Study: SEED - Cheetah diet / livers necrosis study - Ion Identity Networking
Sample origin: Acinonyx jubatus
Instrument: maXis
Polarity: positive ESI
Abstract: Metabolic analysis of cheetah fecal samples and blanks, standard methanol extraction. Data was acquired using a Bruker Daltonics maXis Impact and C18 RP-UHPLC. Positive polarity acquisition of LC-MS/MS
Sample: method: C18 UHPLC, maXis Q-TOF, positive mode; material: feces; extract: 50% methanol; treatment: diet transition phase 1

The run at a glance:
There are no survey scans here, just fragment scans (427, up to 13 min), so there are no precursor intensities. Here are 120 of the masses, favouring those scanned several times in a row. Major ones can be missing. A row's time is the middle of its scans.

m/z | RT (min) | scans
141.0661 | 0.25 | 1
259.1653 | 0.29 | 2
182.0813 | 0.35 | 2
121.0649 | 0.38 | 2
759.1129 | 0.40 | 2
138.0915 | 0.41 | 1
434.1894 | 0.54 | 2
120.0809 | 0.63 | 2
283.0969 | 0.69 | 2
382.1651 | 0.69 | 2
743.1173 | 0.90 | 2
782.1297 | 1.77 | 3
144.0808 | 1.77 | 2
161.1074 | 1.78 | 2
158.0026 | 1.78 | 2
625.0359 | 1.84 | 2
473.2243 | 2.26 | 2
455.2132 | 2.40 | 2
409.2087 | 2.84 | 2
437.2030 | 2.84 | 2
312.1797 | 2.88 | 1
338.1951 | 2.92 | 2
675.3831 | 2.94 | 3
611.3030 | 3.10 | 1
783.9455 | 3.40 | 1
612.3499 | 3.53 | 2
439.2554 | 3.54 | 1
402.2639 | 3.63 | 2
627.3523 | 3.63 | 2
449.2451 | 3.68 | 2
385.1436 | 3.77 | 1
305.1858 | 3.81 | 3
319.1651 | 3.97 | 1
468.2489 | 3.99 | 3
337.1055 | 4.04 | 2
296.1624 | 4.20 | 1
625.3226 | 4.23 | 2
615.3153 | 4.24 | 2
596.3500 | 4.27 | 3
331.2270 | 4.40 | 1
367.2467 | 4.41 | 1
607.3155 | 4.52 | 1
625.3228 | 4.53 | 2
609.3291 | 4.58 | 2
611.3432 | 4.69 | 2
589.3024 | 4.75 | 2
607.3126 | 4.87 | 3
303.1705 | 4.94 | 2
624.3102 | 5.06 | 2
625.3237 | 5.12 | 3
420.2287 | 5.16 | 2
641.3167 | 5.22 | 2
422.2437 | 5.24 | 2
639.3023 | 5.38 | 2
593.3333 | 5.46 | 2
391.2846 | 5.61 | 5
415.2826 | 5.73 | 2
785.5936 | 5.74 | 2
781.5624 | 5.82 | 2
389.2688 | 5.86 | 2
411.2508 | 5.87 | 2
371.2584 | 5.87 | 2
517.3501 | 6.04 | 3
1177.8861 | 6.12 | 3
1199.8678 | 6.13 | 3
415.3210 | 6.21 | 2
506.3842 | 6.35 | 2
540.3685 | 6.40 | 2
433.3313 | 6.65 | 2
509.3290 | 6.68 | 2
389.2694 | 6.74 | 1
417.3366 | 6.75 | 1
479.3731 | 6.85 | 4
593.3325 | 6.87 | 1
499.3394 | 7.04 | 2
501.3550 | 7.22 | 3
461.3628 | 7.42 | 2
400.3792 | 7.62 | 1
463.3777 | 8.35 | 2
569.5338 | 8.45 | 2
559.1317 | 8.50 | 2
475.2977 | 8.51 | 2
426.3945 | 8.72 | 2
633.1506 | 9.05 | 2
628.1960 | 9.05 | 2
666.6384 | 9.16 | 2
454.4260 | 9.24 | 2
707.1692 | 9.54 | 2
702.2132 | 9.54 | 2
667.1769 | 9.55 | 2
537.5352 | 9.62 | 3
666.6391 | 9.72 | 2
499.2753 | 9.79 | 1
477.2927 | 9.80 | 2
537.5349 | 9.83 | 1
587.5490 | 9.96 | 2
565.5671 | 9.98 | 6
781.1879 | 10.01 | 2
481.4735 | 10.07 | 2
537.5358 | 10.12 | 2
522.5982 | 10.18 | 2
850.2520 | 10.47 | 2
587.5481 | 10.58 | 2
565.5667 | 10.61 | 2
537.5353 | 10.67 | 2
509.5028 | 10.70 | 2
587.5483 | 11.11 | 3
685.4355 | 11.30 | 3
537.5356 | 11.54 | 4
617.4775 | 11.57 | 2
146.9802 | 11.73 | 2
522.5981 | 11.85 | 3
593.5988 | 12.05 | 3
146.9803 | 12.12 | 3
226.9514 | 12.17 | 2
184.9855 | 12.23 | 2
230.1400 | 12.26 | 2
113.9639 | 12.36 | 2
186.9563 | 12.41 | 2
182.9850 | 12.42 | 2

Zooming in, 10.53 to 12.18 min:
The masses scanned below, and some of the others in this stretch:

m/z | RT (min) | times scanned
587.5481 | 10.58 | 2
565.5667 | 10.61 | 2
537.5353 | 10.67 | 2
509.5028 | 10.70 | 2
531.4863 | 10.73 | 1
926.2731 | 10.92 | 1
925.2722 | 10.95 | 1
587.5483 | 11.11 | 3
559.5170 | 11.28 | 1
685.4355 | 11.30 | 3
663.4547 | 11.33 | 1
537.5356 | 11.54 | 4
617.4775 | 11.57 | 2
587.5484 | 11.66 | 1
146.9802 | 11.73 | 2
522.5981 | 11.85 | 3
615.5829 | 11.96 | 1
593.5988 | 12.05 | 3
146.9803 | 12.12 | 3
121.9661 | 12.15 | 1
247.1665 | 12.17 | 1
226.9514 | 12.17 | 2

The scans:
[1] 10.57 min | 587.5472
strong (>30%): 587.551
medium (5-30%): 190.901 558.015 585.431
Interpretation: Composition C36H72N2NaO2+; not identified further. Another ion of the same compound would help confirm this.

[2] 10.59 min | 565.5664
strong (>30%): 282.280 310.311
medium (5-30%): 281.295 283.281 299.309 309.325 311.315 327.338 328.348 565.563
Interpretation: [M+H]+ of C36H72N2O2; probably N-[2-(hexadecanoylamino)ethyl]octadecanamide, CCCCCCCCCCCCCCCCCC(=O)NCCNC(=O)CCCCCCCCCCCCCCC or a near isomer. Class: Fatty Acyls.
Peaks: m/z 281.295 C18H37N2+; m/z 282.280 C18H36NO+; m/z 310.311 C20H40NO+; m/z 327.338 C20H43N2O+; m/z 565.563 C36H73N2O2+ (precursor)

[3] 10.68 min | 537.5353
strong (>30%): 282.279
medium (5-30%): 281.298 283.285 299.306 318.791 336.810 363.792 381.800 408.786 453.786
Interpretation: Tentatively N-[2-(hexadecanoylamino)ethyl]hexadecanamide, CCCCCCCCCCCCCCCC(=O)NCCNC(=O)CCCCCCCCCCCCCCC or a related isomer (C34H68N2O2, [M+H]+). Class: Fatty Acyls.
Peaks: m/z 282.279 C18H36NO+; m/z 299.306 C18H39N2O+

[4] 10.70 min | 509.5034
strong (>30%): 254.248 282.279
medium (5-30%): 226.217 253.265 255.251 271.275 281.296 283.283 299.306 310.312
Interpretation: Tentatively N-[2-(tetradecanoylamino)ethyl]hexadecanamide, CCCCCCCCCCCCCCCC(=O)NCCNC(=O)CCCCCCCCCCCCC or a related isomer (C32H64N2O2, [M+H]+). Class: Fatty Acyls.
Peaks: m/z 226.217 C14H28NO+; m/z 254.248 C16H32NO+; m/z 271.275 C16H35N2O+; m/z 281.296 C18H37N2+; m/z 282.279 C18H36NO+; m/z 299.306 C18H39N2O+; m/z 310.312 C20H40NO+ (loss of C12H25NO)

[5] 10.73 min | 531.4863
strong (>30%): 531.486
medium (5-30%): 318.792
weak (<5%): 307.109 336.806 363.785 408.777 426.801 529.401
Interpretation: Appears at about the same time as scan 4, and the two masses fit one molecule, C32H64N2O2, as [M+H]+ there and [M+Na]+ here. That would make the ion C32H64N2NaO2+.

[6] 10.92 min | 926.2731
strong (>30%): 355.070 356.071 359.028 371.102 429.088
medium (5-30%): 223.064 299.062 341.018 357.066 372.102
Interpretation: Reads as siloxane background ion.

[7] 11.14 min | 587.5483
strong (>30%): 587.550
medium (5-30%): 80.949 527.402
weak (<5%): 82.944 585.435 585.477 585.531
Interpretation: Reads as inorganic or metal-containing ion. This scan alone may not settle the call.

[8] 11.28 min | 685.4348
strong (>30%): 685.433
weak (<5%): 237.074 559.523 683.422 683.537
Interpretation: Composition C42H63NaO4P+; not identified further. Another ion of the same compound would help confirm this.

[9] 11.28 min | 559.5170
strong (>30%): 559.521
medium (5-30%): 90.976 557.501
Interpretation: Reads as inorganic or metal-containing ion. This scan alone may not settle the call.

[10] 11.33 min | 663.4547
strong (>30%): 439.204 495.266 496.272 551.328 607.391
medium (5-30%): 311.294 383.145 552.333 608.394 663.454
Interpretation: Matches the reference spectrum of Tris(2,4-di-tert-butylphenyl)phosphate. Formula C42H63O4P, ion [M+H]+, structure CC(C)(C)c1cc(C(C)(C)C)ccc1OP(=O)(Oc1ccc(C(C)(C)C)cc1C(C)(C)C)Oc1ccc(C(C)(C)C)cc1C(C)(C)C. Compound class: Organic acids and derivatives > Organic phosphoric acids and derivatives.
Peaks: m/z 439.204 C26H32O4P+; m/z 495.266 C30H40O4P+ (loss of C12H24); m/z 551.328 C34H48O4P+ (loss of C8H16); m/z 607.391 C38H56O4P+ (loss of C4H8); m/z 663.454 C42H64O4P+ (precursor)

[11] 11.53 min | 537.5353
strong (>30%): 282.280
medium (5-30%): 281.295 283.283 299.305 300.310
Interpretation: Tentatively N-[2-(hexadecanoylamino)ethyl]hexadecanamide, CCCCCCCCCCCCCCCC(=O)NCCNC(=O)CCCCCCCCCCCCCCC or a related isomer (C34H68N2O2, [M+H]+). Class: Fatty Acyls.
Peaks: m/z 281.295 C18H37N2+; m/z 282.280 C18H36NO+; m/z 299.305 C18H39N2O+

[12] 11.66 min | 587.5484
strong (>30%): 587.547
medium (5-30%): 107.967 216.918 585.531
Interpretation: Reads as inorganic or metal-containing ion. This scan alone may not settle the call.

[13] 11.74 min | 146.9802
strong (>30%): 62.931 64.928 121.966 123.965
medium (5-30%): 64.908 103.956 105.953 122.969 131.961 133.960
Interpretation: Reads as inorganic or metal-containing ion.

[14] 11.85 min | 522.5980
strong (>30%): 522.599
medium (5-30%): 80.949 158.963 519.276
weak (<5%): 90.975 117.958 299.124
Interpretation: Reads as inorganic or metal-containing ion.

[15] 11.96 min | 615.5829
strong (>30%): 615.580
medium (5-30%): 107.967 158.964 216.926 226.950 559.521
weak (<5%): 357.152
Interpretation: Ion formula probably C38H76N2NaO2+. Another ion of the same compound would help confirm this.

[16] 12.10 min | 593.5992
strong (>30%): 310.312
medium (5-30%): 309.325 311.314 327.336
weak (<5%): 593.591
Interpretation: Ion formula probably C38H77N2O2+. This spectrum alone may not be enough to confirm it.

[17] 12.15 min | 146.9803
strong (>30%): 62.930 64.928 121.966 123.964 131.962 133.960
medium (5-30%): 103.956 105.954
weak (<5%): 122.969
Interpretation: Reads as inorganic or metal-containing ion.

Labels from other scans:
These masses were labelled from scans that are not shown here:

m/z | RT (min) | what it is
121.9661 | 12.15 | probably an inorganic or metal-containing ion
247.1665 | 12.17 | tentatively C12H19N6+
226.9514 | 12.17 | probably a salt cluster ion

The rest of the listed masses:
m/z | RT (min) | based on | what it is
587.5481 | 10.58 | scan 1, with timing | probably [M+Na]+ of the molecule that gives 565.5667 (likely N-[2-(hexadecanoylamino)ethyl]octadecanamide or an isomer), usually a lab contaminant
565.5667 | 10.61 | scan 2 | likely N-[2-(hexadecanoylamino)ethyl]octadecanamide or an isomer, C36H72N2O2 [M+H]+, usually a lab contaminant
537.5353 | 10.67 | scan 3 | tentatively N-[2-(hexadecanoylamino)ethyl]hexadecanamide or an isomer, C34H68N2O2 [M+H]+, usually a lab contaminant
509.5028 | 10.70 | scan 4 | tentatively N-[2-(tetradecanoylamino)ethyl]hexadecanamide or an isomer, C32H64N2O2 [M+H]+, usually a lab contaminant
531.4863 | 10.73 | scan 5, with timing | probably [M+Na]+ of the molecule that gives 509.5028 (C32H64N2O2), usually a lab contaminant
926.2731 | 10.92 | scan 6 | probably a siloxane background ion
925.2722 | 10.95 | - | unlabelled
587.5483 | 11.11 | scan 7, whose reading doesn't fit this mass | unlabelled
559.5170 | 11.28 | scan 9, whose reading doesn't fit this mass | unlabelled
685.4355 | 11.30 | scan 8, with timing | probably [M+Na]+ of the molecule that gives 663.4547 (putatively Tris(2,4-di-tert-butylphenyl)phosphate), usually a lab contaminant
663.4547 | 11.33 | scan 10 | putatively Tris(2,4-di-tert-butylphenyl)phosphate, C42H63O4P [M+H]+, usually a lab contaminant
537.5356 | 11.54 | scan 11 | tentatively N-[2-(hexadecanoylamino)ethyl]hexadecanamide or an isomer, C34H68N2O2 [M+H]+, usually a lab contaminant
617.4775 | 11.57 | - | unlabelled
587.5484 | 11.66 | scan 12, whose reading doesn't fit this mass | unlabelled
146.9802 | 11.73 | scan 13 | probably an inorganic or metal-containing ion
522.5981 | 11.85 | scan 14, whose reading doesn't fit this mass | unlabelled
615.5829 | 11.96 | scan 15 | tentatively C38H76N2NaO2+
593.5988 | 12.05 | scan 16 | tentatively C38H77N2O2+
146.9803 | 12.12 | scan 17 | probably an inorganic or metal-containing ion

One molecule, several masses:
- At 10.61 min, 2 masses probably come from one molecule, likely N-[2-(hexadecanoylamino)ethyl]octadecanamide or an isomer (C36H72N2O2), usually a lab contaminant: 565.5667 [M+H]+ and 587.5481 [M+Na]+.
- At 10.70 min, 2 masses probably come from one molecule, tentatively N-[2-(tetradecanoylamino)ethyl]hexadecanamide or an isomer (C32H64N2O2), usually a lab contaminant: 509.5028 [M+H]+ and 531.4863 [M+Na]+.
- At 11.33 min, 2 masses probably come from one molecule, putatively Tris(2,4-di-tert-butylphenyl)phosphate (C42H63O4P), usually a lab contaminant: 663.4547 [M+H]+ and 685.4355 [M+Na]+.